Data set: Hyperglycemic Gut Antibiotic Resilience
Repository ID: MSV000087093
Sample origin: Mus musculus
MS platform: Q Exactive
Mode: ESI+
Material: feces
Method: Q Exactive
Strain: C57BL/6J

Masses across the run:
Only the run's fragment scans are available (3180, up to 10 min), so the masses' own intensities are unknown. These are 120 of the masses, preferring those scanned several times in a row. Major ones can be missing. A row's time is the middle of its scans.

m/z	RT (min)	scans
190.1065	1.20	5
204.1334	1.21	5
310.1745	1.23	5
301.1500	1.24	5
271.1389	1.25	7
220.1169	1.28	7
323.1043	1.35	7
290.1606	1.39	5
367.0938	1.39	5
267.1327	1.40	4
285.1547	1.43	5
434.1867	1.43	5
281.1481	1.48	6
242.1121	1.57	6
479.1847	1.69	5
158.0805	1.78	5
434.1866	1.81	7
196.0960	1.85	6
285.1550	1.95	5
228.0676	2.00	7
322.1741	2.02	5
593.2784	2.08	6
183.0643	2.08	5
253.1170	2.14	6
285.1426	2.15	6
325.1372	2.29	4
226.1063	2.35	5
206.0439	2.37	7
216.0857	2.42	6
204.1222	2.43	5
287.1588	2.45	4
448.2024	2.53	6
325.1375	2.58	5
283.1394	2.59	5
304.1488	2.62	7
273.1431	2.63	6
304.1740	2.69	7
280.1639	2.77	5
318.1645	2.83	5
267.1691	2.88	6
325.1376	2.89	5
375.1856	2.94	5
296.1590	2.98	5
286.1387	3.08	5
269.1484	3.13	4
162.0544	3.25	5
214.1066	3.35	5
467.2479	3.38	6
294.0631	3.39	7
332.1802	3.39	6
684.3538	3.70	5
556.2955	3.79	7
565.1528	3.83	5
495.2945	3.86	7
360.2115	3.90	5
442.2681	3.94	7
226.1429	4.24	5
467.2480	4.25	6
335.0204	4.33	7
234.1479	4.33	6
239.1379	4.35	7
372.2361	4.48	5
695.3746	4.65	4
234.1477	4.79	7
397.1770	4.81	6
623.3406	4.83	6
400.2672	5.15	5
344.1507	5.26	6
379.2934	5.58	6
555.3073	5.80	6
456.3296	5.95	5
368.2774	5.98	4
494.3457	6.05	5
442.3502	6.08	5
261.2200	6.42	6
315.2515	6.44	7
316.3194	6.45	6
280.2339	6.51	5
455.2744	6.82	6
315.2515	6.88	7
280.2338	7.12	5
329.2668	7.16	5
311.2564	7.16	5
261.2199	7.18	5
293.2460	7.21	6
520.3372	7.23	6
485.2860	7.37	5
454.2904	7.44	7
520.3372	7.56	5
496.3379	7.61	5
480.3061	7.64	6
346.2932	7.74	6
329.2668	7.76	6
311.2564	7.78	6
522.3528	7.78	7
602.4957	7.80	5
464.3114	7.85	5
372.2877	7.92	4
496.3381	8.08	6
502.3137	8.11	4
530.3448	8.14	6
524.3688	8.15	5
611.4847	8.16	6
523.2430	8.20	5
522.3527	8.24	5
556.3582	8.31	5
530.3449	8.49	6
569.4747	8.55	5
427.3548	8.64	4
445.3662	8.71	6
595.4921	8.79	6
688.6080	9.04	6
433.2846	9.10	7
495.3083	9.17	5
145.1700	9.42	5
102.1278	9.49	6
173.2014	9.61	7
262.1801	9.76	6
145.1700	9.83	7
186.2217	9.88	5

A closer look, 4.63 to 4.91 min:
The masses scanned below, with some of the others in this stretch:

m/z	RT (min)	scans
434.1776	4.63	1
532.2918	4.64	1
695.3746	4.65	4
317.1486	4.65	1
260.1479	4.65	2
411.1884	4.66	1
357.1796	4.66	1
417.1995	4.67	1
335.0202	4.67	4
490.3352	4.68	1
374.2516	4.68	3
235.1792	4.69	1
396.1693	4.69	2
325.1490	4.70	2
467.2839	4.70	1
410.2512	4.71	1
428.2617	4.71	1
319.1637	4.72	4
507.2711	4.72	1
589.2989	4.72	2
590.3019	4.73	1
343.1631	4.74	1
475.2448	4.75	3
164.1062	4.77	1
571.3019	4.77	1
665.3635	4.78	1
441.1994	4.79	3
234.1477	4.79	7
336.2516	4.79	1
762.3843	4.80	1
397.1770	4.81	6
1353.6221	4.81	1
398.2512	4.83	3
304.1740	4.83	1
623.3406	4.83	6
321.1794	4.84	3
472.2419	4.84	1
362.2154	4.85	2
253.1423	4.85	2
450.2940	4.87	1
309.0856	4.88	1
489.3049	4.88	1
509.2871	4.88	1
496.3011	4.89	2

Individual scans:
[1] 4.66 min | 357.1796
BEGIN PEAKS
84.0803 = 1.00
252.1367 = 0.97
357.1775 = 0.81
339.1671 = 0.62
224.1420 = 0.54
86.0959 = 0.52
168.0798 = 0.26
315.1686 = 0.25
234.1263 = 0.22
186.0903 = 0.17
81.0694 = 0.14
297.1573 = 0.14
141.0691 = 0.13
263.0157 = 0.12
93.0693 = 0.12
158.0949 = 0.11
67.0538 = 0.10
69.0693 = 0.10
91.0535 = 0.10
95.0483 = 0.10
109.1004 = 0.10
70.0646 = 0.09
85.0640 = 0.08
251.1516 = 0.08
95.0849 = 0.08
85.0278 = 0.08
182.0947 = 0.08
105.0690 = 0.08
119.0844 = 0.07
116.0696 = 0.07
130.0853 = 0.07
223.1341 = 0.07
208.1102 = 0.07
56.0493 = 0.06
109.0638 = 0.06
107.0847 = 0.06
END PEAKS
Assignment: Formula only (level 4): ion C20H25N2O4+; adduct uncertain.
Assigned peaks:
- 56.0493 C3H6N+
- 67.0538 C5H7+
- 69.0693 C5H9+
- 70.0646 C4H8N+
- 81.0694 C6H9+
- 84.0803 C5H10N+
- 85.0278 C4H5O2+
- 85.0640 C5H9O+
- 86.0959 C5H12N+
- 91.0535 C7H7+
- 93.0693 C7H9+
- 95.0483 C6H7O+
- 95.0849 C7H11+
- 105.0690 C8H9+
- 107.0847 C8H11+
- 109.0638 C7H9O+
- 109.1004 C8H13+
- 116.0696 C5H10NO2+
- 119.0844 C9H11+
- 130.0853 C6H12NO2+
- 141.0691 C11H9+
- 158.0949 C11H12N+
- 168.0798 C12H10N+
- 182.0947 C13H12N+
- 186.0903 C12H12NO+
- 208.1102 C15H14N+
- 224.1420 C16H18N+
- 234.1263 C17H16N+
- 252.1367 C17H18NO+
- 297.1573 C18H21N2O2+
- 315.1686 C18H23N2O3+
- 339.1671 C20H23N2O3+
- 357.1775 C20H25N2O4+ (precursor)

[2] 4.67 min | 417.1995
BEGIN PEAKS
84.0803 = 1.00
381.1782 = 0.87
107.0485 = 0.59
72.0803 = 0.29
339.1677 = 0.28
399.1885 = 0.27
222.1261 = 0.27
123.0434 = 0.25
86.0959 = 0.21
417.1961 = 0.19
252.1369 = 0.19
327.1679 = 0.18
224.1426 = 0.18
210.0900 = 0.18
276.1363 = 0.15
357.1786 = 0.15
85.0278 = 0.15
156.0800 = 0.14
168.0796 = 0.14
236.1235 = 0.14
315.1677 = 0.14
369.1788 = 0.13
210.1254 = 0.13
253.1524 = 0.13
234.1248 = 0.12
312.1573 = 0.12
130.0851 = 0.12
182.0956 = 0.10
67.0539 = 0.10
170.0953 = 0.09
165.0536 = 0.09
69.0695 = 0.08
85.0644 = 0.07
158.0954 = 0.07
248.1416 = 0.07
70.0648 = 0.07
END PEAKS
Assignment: Ion C22H29N2O6+, likely [M+H]+ of C22H28N2O6; structure open. (p = 0.95).
Structure candidates for C22H28N2O6 [M+H]+, most likely first:
- O=C(CCc1ccc(O)cc1O)NCCCCNC(=O)CCc1ccc(O)cc1O 0.15
- OC(CCc1ccc(O)c(O)c1)=NCCCCN=C(O)CCc1ccc(O)c(O)c1 (in silico) 0.12
- none of these 0.73
Assigned peaks:
- 67.0539 C5H7+
- 69.0695 C5H9+
- 70.0648 C4H8N+
- 72.0803 C4H10N+
- 84.0803 C5H10N+
- 85.0278 C4H5O2+
- 85.0644 C5H9O+
- 86.0959 C5H12N+
- 107.0485 C7H7O+
- 123.0434 C7H7O2+
- 130.0851 C6H12NO2+
- 156.0800 C11H10N+
- 158.0954 C11H12N+
- 165.0536 C9H9O3+
- 168.0796 C12H10N+
- 170.0953 C12H12N+
- 182.0956 C13H12N+
- 210.0900 C14H12NO+
- 222.1261 C16H16N+
- 224.1426 C16H18N+
- 248.1416 C18H18N+
- 252.1369 C17H18NO+
- 253.1524 C13H21N2O3+
- 276.1363 C19H18NO+
- 312.1573 C19H22NO3+
- 315.1677 C18H23N2O3+
- 327.1679 C19H23N2O3+
- 339.1677 C20H23N2O3+
- 357.1786 C20H25N2O4+
- 369.1788 C21H25N2O4+
- 381.1782 C22H25N2O4+
- 399.1885 C22H27N2O5+
- 417.1961 C22H29N2O6+ (precursor)

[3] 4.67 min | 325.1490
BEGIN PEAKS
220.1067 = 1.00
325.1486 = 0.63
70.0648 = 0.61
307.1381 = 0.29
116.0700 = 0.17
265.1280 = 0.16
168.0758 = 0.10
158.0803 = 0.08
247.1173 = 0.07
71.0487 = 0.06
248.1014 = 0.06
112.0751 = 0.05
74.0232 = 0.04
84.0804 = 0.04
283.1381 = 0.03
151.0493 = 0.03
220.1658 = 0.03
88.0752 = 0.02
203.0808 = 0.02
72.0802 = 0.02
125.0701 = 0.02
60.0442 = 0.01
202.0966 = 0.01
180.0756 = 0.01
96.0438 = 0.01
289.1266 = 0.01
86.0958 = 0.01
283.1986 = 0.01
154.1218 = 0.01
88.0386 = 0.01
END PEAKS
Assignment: Ion C14H21N4O5+, likely [M+H]+ of C14H20N4O5; structure open. (p = 0.98). Class: Carboxylic acids and derivatives.
Assigned peaks:
- 70.0648 C4H8N+
- 71.0487 C4H7O+
- 74.0232 C2H4NO2+
- 84.0804 C5H10N+
- 112.0751 C6H10NO+
- 116.0700 C5H10NO2+
- 158.0803 C7H12NO3+
- 168.0758 C7H10N3O2+
- 220.1067 C11H14N3O2+
- 247.1173 C12H15N4O2+
- 248.1014 C12H14N3O3+
- 265.1280 C12H17N4O3+
- 307.1381 C14H19N4O4+
- 325.1486 C14H21N4O5+ (precursor)

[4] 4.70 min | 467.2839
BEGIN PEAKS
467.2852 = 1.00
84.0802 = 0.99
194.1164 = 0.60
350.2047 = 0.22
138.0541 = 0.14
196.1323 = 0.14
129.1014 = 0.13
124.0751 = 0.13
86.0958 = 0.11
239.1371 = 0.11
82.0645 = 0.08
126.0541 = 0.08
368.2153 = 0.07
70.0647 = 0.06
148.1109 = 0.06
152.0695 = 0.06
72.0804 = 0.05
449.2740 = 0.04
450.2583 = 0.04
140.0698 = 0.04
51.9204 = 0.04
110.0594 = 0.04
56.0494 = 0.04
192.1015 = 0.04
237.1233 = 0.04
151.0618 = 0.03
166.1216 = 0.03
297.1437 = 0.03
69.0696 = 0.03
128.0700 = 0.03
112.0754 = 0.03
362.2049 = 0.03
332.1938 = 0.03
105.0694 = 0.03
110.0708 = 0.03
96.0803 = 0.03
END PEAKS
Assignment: The ion is C23H39N4O6+. (p = 0.97). Class: Carboxylic acids and derivatives.
Assigned peaks:
- 56.0494 C3H6N+
- 70.0647 C4H8N+
- 72.0804 C4H10N+
- 82.0645 C5H8N+
- 84.0802 C5H10N+
- 86.0958 C5H12N+
- 110.0594 C6H8NO+
- 124.0751 C7H10NO+
- 126.0541 C6H8NO2+
- 129.1014 C6H13N2O+
- 138.0541 C7H8NO2+
- 140.0698 C7H10NO2+
- 148.1109 C10H14N+
- 152.0695 C8H10NO2+
- 194.1164 C11H16NO2+
- 196.1323 C11H18NO2+
- 239.1371 C12H19N2O3+
- 350.2047 C18H28N3O4+
- 368.2153 C18H30N3O5+
- 449.2740 C23H37N4O5+
- 450.2583 C23H36N3O6+
- 467.2852 C23H39N4O6+ (precursor)

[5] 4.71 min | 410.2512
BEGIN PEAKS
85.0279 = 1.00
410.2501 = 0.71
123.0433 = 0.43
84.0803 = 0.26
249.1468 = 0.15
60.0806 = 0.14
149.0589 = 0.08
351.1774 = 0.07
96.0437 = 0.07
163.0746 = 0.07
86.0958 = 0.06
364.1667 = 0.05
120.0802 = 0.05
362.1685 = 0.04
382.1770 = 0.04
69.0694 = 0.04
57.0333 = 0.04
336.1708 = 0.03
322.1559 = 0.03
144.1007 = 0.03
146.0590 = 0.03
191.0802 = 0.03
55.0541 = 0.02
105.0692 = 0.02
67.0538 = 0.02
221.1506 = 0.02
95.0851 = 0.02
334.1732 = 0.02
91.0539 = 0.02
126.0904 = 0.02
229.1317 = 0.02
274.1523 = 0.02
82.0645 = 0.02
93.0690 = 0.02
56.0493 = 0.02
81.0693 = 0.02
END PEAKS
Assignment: Fragments are those of a acylcarnitine. Mass fits CAR 15:4;O2, C22H35NO6, as [M+H]+. The places of the oxygens and of any double bond are not determined.
Assigned peaks:
- 60.0806 C3H10N+
- 84.0803 C5H10N+
- 85.0279 C4H5O2+
- 86.0958 C5H12N+
- 96.0437 C5H6NO+
- 120.0802 C8H10N+
- 123.0433 C7H7O2+
- 149.0589 C9H9O2+
- 163.0746 C10H11O2+
- 249.1468 C15H21O3+
- 351.1774 C19H27O6+
- 410.2501 C22H36NO6+ (precursor)

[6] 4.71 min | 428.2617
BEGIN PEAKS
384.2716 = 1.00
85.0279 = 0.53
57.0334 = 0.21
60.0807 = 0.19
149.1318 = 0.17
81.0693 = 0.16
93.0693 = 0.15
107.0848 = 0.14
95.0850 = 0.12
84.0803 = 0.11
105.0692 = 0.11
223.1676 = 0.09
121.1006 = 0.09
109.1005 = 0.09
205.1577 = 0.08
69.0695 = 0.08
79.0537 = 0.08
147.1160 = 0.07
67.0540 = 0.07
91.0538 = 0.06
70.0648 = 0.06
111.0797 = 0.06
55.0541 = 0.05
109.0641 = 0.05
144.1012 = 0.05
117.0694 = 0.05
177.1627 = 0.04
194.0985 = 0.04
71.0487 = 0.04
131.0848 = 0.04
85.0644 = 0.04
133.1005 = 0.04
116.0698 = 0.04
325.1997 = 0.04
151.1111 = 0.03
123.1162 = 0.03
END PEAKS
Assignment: Mass differences fit CO2 to 384.2716. Candidate ion formulas, none certain: C22H38NO7+, score 0.85. Under C22H38NO7+: fragments: 384.2716 C21H38NO5+, 223.1676 C14H23O2+, 205.1577 C14H21O+, 177.1627 C13H21+, 149.1318 C11H17+, 147.1160 C11H15+, 131.0848 C10H11+, 121.1006 C9H13+, 117.0694 C9H9+, 111.0797 C7H11O+, 109.1005 C8H13+, 109.0641 C7H9O+, 107.0848 C8H11+, 105.0692 C8H9+, 95.0850 C7H11+, 93.0693 C7H9+, 91.0538 C7H7+, 85.0279 C4H5O2+, 81.0693 C6H9+, 79.0537 C6H7+, 71.0487 C4H7O+, 69.0695 C5H9+, 67.0540 C5H7+, 57.0334 C3H5O+, 55.0541 C4H7+. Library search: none.

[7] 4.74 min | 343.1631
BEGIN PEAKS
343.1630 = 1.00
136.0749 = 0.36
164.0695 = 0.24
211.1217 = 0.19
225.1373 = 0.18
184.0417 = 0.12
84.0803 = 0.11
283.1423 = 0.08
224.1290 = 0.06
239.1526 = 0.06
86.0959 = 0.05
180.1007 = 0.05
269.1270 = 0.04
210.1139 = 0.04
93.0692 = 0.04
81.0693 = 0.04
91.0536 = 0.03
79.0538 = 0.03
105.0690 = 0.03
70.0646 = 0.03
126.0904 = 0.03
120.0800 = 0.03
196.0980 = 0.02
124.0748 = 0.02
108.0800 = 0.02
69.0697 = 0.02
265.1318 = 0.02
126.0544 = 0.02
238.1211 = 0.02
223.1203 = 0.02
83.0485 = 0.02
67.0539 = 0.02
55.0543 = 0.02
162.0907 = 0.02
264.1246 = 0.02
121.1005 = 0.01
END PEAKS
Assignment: The ion is C19H23N2O4+. May be an in-source fragment. (p = 0.94).
Assigned peaks:
- 55.0543 C4H7+
- 67.0539 C5H7+
- 69.0697 C5H9+
- 70.0646 C4H8N+
- 79.0538 C6H7+
- 81.0693 C6H9+
- 83.0485 C5H7O+
- 84.0803 C5H10N+
- 86.0959 C5H12N+
- 91.0536 C7H7+
- 93.0692 C7H9+
- 105.0690 C8H9+
- 108.0800 C7H10N+
- 120.0800 C8H10N+
- 124.0748 C7H10NO+
- 126.0544 C6H8NO2+
- 126.0904 C7H12NO+
- 136.0749 C8H10NO+
- 162.0907 C10H12NO+
- 164.0695 C9H10NO2+
- 180.1007 C10H14NO2+
- 210.1139 C14H14N2+•
- 211.1217 C14H15N2+
- 224.1290 C15H16N2+•
- 225.1373 C15H17N2+
- 238.1211 C16H16NO+
- 239.1526 C16H19N2+
- 265.1318 C17H17N2O+
- 269.1270 C16H17N2O2+
- 283.1423 C17H19N2O2+
- 343.1630 C19H23N2O4+ (precursor)

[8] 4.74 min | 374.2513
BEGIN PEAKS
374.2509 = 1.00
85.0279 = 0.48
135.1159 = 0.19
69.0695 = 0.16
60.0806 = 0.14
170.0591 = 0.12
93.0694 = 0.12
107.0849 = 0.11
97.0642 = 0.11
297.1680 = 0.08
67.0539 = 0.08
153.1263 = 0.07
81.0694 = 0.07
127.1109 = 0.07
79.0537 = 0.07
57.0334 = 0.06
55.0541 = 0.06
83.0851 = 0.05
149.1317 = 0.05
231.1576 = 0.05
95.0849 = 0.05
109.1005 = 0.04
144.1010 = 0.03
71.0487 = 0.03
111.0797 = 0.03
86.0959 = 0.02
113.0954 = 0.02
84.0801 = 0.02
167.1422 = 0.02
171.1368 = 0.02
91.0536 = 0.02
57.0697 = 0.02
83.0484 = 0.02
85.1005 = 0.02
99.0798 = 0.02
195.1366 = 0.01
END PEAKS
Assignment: acylcarnitine; CAR 12:1;O2; C19H35NO6; [M+H]+.
Assigned peaks:
- 55.0541 C4H7+
- 57.0334 C3H5O+
- 60.0806 C3H10N+
- 67.0539 C5H7+
- 69.0695 C5H9+
- 71.0487 C4H7O+
- 79.0537 C6H7+
- 81.0694 C6H9+
- 83.0851 C6H11+
- 84.0801 C5H10N+
- 85.0279 C4H5O2+
- 86.0959 C5H12N+
- 91.0536 C7H7+
- 93.0694 C7H9+
- 95.0849 C7H11+
- 97.0642 C6H9O+
- 107.0849 C8H11+
- 109.1005 C8H13+
- 111.0797 C7H11O+
- 113.0954 C7H13O+
- 127.1109 C8H15O+
- 135.1159 C10H15+
- 144.1010 C7H14NO2+
- 149.1317 C11H17+
- 153.1263 C10H17O+
- 167.1422 C11H19O+
- 170.0591 C11H8NO+
- 171.1368 C10H19O2+
- 231.1576 C12H23O4+
- 297.1680 C16H25O5+
- 374.2509 C19H36NO6+ (precursor)

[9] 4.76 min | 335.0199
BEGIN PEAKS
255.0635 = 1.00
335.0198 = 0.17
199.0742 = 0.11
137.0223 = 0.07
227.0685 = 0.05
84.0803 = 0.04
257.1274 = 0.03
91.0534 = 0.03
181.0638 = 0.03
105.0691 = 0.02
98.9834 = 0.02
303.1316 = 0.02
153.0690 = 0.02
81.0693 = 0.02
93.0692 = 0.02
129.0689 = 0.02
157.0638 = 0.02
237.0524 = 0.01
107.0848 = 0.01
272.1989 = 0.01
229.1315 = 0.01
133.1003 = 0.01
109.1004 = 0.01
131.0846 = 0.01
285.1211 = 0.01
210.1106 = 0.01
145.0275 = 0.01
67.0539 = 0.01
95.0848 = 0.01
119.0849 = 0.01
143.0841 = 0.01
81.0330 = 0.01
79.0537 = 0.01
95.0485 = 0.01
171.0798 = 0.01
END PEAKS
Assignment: Ion C15H11O7S+, likely [M+H]+ of C15H10O7S; structure open. (p = 0.97). Class: Isoflavonoids.
Structure candidates for C15H10O7S [M+H]+, most likely first:
- [3-(4-hydroxyphenyl)-4-oxochromen-7-yl] hydrogen sulfate, O=c1c(-c2ccc(O)cc2)coc2cc(OS(=O)(=O)O)ccc12 0.19
- Daidzein 4'-sulfate, O=c1c(-c2ccc(OS(=O)(=O)O)cc2)coc2cc(O)ccc12 0.12
- none of these 0.69
Assigned peaks:
- 137.0223 C7H5O3+
- 199.0742 C13H11O2+
- 227.0685 C14H11O3+
- 255.0635 C15H11O4+
- 335.0198 C15H11O7S+ (precursor)

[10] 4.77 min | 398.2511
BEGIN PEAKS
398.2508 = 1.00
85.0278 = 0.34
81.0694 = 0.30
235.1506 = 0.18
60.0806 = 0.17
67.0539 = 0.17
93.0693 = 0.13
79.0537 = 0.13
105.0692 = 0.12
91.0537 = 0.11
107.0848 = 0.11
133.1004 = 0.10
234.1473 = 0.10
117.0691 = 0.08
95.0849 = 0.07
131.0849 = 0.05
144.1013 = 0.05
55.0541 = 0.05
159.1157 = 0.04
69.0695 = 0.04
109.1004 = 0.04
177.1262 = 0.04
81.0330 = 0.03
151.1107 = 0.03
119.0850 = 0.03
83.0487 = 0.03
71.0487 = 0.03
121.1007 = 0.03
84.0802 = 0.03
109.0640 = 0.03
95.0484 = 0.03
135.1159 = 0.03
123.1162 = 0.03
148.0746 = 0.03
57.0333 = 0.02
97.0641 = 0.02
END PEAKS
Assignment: Fragments are those of a acylcarnitine. Mass fits CAR 14:3;O2, C21H35NO6, as [M+H]+.
Assigned peaks:
- 55.0541 C4H7+
- 57.0333 C3H5O+
- 60.0806 C3H10N+
- 67.0539 C5H7+
- 69.0695 C5H9+
- 71.0487 C4H7O+
- 79.0537 C6H7+
- 81.0330 C5H5O+
- 81.0694 C6H9+
- 83.0487 C5H7O+
- 84.0802 C5H10N+
- 85.0278 C4H5O2+
- 91.0537 C7H7+
- 93.0693 C7H9+
- 95.0484 C6H7O+
- 95.0849 C7H11+
- 97.0641 C6H9O+
- 105.0692 C8H9+
- 107.0848 C8H11+
- 109.0640 C7H9O+
- 109.1004 C8H13+
- 117.0691 C9H9+
- 119.0850 C9H11+
- 121.1007 C9H13+
- 123.1162 C9H15+
- 131.0849 C10H11+
- 133.1004 C10H13+
- 135.1159 C10H15+
- 144.1013 C7H14NO2+
- 148.0746 C9H10NO+
- 151.1107 C10H15O+
- 159.1157 C12H15+
- 177.1262 C12H17O+
- 234.1473 C14H20NO2+
- 398.2508 C21H36NO6+ (precursor)

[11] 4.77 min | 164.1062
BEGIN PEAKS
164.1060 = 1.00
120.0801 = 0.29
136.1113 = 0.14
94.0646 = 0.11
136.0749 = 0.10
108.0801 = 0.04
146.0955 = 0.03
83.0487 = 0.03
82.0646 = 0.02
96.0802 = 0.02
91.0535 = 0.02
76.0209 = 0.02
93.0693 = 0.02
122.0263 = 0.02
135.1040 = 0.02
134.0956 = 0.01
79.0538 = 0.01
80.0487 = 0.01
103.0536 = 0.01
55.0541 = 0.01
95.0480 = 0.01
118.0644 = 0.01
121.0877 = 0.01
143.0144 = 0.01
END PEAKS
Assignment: The ion is C10H14NO+. (p = 1.00).
Assigned peaks:
- 82.0646 C5H8N+
- 83.0487 C5H7O+
- 91.0535 C7H7+
- 93.0693 C7H9+
- 94.0646 C6H8N+
- 96.0802 C6H10N+
- 108.0801 C7H10N+
- 120.0801 C8H10N+
- 134.0956 C9H12N+
- 136.0749 C8H10NO+
- 136.1113 C9H14N+
- 146.0955 C10H12N+
- 164.1060 C10H14NO+ (precursor)

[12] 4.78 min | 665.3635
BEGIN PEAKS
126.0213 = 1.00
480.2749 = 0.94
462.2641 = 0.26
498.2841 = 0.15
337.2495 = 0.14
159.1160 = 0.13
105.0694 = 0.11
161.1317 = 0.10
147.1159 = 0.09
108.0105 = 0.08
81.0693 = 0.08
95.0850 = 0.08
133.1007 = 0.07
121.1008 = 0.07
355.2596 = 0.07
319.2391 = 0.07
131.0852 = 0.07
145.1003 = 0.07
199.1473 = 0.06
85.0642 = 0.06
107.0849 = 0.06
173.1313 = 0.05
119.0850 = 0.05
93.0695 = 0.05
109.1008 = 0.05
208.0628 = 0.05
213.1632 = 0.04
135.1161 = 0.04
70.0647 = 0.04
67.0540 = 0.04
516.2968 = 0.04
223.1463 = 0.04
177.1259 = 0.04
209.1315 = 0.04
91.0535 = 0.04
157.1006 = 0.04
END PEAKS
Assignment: Ion C31H57N2O11S+, likely [M+NH4]+ of C31H53NO11S; structure open. (p = 0.82). Class: Steroids and steroid derivatives.
Assigned peaks:
- 67.0540 C5H7+
- 70.0647 C4H8N+
- 81.0693 C6H9+
- 85.0642 C5H9O+
- 91.0535 C7H7+
- 93.0695 C7H9+
- 95.0850 C7H11+
- 105.0694 C8H9+
- 107.0849 C8H11+
- 108.0105 C2H6NO2S+
- 109.1008 C8H13+
- 119.0850 C9H11+
- 121.1008 C9H13+
- 126.0213 C2H8NO3S+
- 131.0852 C10H11+
- 133.1007 C10H13+
- 135.1161 C10H15+
- 145.1003 C11H13+
- 147.1159 C11H15+
- 157.1006 C12H13+
- 159.1160 C12H15+
- 161.1317 C12H17+
- 173.1313 C13H17+
- 177.1259 C12H17O+
- 199.1473 C15H19+
- 208.0628 C7H14NO4S+
- 213.1632 C16H21+
- 355.2596 C24H35O2+
- 516.2968 C26H46NO7S+

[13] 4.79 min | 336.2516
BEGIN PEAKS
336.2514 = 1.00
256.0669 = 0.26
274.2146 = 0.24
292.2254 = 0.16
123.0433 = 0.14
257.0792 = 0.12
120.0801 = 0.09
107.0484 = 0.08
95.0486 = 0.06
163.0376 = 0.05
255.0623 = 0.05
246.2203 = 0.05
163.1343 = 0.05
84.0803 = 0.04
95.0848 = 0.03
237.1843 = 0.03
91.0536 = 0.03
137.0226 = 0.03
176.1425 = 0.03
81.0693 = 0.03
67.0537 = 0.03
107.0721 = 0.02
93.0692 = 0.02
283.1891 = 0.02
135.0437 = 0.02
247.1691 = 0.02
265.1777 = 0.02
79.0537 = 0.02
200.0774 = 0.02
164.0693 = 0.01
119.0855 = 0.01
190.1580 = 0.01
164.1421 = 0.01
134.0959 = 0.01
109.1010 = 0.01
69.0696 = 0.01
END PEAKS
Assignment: The ion is C20H34NO3+. A better scan would help confirm this. (p = 0.91).
Assigned peaks:
- 67.0537 C5H7+
- 69.0696 C5H9+
- 79.0537 C6H7+
- 81.0693 C6H9+
- 84.0803 C5H10N+
- 91.0536 C7H7+
- 93.0692 C7H9+
- 95.0486 C6H7O+
- 95.0848 C7H11+
- 107.0484 C7H7O+
- 109.1010 C8H13+
- 119.0855 C9H11+
- 120.0801 C8H10N+
- 123.0433 C7H7O2+
- 134.0959 C9H12N+
- 135.0437 C8H7O2+
- 137.0226 C7H5O3+
- 163.0376 C9H7O3+
- 163.1343 C11H17N+•
- 164.0693 C9H10NO2+
- 164.1421 C11H18N+
- 176.1425 C12H18N+
- 190.1580 C13H20N+
- 237.1843 C15H25O2+
- 246.2203 C17H28N+
- 265.1777 C16H25O3+
- 274.2146 C18H28NO+
- 292.2254 C18H30NO2+
- 336.2514 C20H34NO3+ (precursor)

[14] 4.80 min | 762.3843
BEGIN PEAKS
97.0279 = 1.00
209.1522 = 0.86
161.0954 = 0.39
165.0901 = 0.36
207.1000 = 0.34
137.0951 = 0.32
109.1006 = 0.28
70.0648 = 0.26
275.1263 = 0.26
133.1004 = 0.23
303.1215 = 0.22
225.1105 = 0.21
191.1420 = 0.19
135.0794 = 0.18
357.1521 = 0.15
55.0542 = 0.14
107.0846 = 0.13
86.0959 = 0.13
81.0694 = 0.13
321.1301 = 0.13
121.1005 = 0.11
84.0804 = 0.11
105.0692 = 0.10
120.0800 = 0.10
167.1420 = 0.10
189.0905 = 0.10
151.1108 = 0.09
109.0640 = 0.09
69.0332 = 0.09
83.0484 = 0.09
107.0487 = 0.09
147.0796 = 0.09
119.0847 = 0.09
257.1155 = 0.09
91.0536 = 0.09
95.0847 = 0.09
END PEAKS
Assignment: Best ion formula, uncertain: C36H60NO16+. (p = 0.78).
Assigned peaks:
- 55.0542 C4H7+
- 69.0332 C4H5O+
- 81.0694 C6H9+
- 83.0484 C5H7O+
- 91.0536 C7H7+
- 95.0847 C7H11+
- 97.0279 C5H5O2+
- 105.0692 C8H9+
- 107.0487 C7H7O+
- 107.0846 C8H11+
- 109.0640 C7H9O+
- 109.1006 C8H13+
- 119.0847 C9H11+
- 121.1005 C9H13+
- 133.1004 C10H13+
- 135.0794 C9H11O+
- 137.0951 C9H13O+
- 147.0796 C10H11O+
- 151.1108 C10H15O+
- 161.0954 C11H13O+
- 165.0901 C10H13O2+
- 167.1420 C11H19O+
- 189.0905 C12H13O2+
- 191.1420 C13H19O+
- 207.1000 C12H15O3+
- 209.1522 C13H21O2+
- 225.1105 C12H17O4+
- 257.1155 C16H17O3+
- 275.1263 C16H19O4+
- 303.1215 C17H19O5+
- 321.1301 C17H21O6+
- 357.1521 C17H25O8+

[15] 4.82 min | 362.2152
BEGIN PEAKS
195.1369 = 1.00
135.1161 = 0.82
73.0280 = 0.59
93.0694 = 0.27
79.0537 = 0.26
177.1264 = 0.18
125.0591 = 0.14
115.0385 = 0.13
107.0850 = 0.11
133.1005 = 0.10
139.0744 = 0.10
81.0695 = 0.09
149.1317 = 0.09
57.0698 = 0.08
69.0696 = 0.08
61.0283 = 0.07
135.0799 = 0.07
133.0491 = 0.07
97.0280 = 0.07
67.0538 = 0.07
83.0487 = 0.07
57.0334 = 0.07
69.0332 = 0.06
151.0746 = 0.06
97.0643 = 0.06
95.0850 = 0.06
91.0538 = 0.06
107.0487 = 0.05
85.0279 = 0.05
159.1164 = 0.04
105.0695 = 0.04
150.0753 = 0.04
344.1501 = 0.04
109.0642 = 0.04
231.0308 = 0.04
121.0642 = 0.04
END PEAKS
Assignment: Level 3: related to the [M+NH4]+ ion of 2-[2-[(Z)-pent-2-enyl]-3-[3,4,5-trihydroxy-6-(hydroxymethyl)oxan-2-yl]oxycyclopentyl]acetic acid, CCC=CCC1C(CC(=O)O)CCC1OC1OC(CO)C(O)C(O)C1O, with -CH2O (-30.0106 Da). 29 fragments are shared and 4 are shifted. That gives C17H28O7 ([M+NH4]+). The scaffold is a hypothesis.
Assigned peaks:
- 57.0698 C4H9+
- 61.0283 C2H5O2+
- 67.0538 C5H7+
- 69.0332 C4H5O+
- 69.0696 C5H9+
- 79.0537 C6H7+
- 81.0695 C6H9+
- 83.0487 C5H7O+
- 85.0279 C4H5O2+
- 91.0538 C7H7+
- 93.0694 C7H9+
- 95.0850 C7H11+
- 97.0280 C5H5O2+
- 97.0643 C6H9O+
- 105.0695 C8H9+
- 107.0487 C7H7O+
- 107.0850 C8H11+
- 109.0642 C7H9O+
- 115.0385 C5H7O3+
- 121.0642 C8H9O+
- 125.0591 C7H9O2+
- 133.1005 C10H13+
- 135.0799 C9H11O+
- 135.1161 C10H15+
- 139.0744 C8H11O2+
- 149.1317 C11H17+
- 150.0753 C5H12NO4+
- 159.1164 C12H15+
- 177.1264 C12H17O+
- 195.1369 C12H19O2+

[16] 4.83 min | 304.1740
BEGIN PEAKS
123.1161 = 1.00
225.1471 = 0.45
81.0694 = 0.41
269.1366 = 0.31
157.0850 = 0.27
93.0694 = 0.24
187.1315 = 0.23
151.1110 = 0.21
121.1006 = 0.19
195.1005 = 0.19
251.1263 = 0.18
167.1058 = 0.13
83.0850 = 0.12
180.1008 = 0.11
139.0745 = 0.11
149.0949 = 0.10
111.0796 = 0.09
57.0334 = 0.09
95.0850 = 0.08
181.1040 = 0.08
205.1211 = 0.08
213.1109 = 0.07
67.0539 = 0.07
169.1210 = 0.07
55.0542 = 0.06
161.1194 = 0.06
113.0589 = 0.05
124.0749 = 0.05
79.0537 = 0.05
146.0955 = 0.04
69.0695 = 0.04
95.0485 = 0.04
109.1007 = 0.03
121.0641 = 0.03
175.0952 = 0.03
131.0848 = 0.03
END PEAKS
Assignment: Ion C14H26NO6+, likely [M+NH4]+ of C14H22O6; structure open. (p = 0.96).
Assigned peaks:
- 55.0542 C4H7+
- 57.0334 C3H5O+
- 67.0539 C5H7+
- 69.0695 C5H9+
- 79.0537 C6H7+
- 81.0694 C6H9+
- 83.0850 C6H11+
- 93.0694 C7H9+
- 95.0485 C6H7O+
- 95.0850 C7H11+
- 111.0796 C7H11O+
- 113.0589 C6H9O2+
- 121.1006 C9H13+
- 123.1161 C9H15+
- 139.0745 C8H11O2+
- 149.0949 C10H13O+
- 151.1110 C10H15O+
- 157.0850 C8H13O3+
- 167.1058 C10H15O2+
- 169.1210 C10H17O2+
- 187.1315 C10H19O3+
- 195.1005 C11H15O3+
- 205.1211 C13H17O2+
- 213.1109 C11H17O4+
- 225.1471 C13H21O3+
- 251.1263 C14H19O4+
- 269.1366 C14H21O5+

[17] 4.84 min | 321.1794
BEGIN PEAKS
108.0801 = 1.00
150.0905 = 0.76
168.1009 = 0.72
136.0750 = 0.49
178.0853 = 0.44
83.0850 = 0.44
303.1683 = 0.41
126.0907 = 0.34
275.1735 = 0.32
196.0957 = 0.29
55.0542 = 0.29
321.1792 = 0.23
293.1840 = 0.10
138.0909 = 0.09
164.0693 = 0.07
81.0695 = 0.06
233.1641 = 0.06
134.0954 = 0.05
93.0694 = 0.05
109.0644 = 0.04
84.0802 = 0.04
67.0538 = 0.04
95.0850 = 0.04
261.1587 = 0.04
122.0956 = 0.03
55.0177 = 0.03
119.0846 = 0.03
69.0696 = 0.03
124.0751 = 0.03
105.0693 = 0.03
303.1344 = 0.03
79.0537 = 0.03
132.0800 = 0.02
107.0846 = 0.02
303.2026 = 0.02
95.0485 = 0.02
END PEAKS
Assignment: Ion C17H25N2O4+, likely [M+H]+ of C17H24N2O4; structure open. (p = 0.90).
Assigned peaks:
- 55.0542 C4H7+
- 67.0538 C5H7+
- 81.0695 C6H9+
- 83.0850 C6H11+
- 84.0802 C5H10N+
- 93.0694 C7H9+
- 108.0801 C7H10N+
- 109.0644 C7H9O+
- 126.0907 C7H12NO+
- 134.0954 C9H12N+
- 136.0750 C8H10NO+
- 138.0909 C8H12NO+
- 150.0905 C9H12NO+
- 164.0693 C9H10NO2+
- 168.1009 C9H14NO2+
- 178.0853 C10H12NO2+
- 196.0957 C10H14NO3+
- 233.1641 C14H21N2O+
- 275.1735 C16H23N2O2+
- 293.1840 C16H25N2O3+
- 303.1683 C17H23N2O3+
- 321.1792 C17H25N2O4+ (precursor)

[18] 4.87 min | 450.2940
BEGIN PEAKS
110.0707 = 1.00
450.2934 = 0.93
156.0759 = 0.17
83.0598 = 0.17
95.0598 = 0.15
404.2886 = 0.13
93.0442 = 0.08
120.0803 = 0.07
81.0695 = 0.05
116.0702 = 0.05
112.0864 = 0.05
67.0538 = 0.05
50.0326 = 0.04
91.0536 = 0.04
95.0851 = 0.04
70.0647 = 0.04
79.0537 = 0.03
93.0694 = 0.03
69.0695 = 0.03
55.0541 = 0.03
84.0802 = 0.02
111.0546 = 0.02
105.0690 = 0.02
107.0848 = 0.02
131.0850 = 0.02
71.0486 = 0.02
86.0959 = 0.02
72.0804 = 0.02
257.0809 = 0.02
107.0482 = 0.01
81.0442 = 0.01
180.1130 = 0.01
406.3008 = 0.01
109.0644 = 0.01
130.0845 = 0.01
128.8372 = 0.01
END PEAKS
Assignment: Ion C24H40N3O5+, likely [M+H]+ of C24H39N3O5; structure open. (p = 0.77). Class: Carboxylic acids and derivatives.
Assigned peaks:
- 67.0538 C5H7+
- 81.0695 C6H9+
- 83.0598 C4H7N2+
- 93.0442 C5H5N2+
- 95.0598 C5H7N2+
- 110.0707 C5H8N3+
- 112.0864 C5H10N3+
- 116.0702 C5H10NO2+
- 120.0803 C8H10N+
- 156.0759 C6H10N3O2+
- 404.2886 C23H38N3O3+
- 450.2934 C24H40N3O5+ (precursor)

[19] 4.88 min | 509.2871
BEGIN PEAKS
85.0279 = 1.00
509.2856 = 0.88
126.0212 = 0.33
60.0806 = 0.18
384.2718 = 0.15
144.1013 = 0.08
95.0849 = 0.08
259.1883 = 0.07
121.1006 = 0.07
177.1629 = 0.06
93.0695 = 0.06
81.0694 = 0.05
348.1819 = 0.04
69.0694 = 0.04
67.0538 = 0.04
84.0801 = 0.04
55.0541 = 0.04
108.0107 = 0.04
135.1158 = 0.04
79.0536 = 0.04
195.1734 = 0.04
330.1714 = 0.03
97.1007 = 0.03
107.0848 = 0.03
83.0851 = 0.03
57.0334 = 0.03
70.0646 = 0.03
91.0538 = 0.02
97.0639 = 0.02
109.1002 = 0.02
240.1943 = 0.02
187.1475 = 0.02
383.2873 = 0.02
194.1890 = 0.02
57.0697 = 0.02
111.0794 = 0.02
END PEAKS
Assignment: Ion C23H45N2O8S+, likely [M+H]+ of C23H44N2O8S; structure open. (p = 0.98). Class: Fatty Acyls.
Structure candidates for C23H44N2O8S [M+H]+, most likely first:
- C[N+](C)(C)CC(CC(=O)[O-])OC(=O)CCCCCCCCCCCCC(=O)NCCS(=O)(=O)O (in silico) 0.22
- none of these 0.78
Assigned peaks:
- 60.0806 C3H10N+
- 67.0538 C5H7+
- 69.0694 C5H9+
- 81.0694 C6H9+
- 84.0801 C5H10N+
- 85.0279 C4H5O2+
- 93.0695 C7H9+
- 95.0849 C7H11+
- 121.1006 C9H13+
- 126.0212 C2H8NO3S+
- 144.1013 C7H14NO2+
- 177.1629 C13H21+
- 259.1883 C14H27O4+
- 348.1819 C16H30NO5S+
- 384.2718 C21H38NO5+
- 509.2856 C23H45N2O8S+ (precursor)

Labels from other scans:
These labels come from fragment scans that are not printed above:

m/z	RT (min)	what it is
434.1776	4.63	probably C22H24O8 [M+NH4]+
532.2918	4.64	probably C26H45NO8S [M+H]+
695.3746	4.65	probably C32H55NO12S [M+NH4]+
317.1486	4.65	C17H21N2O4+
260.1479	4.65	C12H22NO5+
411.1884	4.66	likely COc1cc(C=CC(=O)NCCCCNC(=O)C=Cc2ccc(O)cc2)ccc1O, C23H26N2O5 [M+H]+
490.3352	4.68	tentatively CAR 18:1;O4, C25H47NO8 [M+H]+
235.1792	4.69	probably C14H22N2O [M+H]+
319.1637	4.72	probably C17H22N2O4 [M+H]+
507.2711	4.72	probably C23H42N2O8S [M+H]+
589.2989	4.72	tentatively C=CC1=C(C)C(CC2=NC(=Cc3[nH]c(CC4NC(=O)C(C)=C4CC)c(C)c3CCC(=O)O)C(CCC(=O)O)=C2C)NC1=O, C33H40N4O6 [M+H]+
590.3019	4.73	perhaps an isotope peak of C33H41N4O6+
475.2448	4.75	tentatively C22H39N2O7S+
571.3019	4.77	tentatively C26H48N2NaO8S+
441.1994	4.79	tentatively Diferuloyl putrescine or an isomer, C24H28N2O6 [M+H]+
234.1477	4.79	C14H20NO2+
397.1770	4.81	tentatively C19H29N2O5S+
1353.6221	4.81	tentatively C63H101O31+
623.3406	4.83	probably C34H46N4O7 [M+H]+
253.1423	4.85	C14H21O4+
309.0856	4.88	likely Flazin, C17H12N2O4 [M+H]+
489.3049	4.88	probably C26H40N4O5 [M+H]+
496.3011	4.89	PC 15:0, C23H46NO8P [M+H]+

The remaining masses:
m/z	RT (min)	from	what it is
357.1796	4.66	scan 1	C20H25N2O4+
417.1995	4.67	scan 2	probably C22H28N2O6 [M+H]+
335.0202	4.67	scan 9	probably C15H10O7S [M+H]+
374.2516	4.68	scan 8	CAR 12:1;O2, C19H35NO6 [M+H]+
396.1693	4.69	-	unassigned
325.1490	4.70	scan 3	probably C14H20N4O5 [M+H]+
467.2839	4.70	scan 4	C23H39N4O6+
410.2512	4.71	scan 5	CAR 15:4;O2, C22H35NO6 [M+H]+
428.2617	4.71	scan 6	unassigned
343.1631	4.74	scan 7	probably C19H23N2O4+
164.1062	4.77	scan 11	C10H14NO+
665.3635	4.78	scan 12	probably C31H53NO11S [M+NH4]+
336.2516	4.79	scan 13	probably C20H34NO3+
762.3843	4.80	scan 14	tentatively C36H60NO16+
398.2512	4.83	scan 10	CAR 14:3;O2, C21H35NO6 [M+H]+
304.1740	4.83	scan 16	probably C14H22O6 [M+NH4]+
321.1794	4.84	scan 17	probably C17H24N2O4 [M+H]+
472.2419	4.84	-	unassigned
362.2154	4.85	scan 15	probably C17H28O7 [M+NH4]+
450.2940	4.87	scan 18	probably C24H39N3O5 [M+H]+
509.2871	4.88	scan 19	probably C23H44N2O8S [M+H]+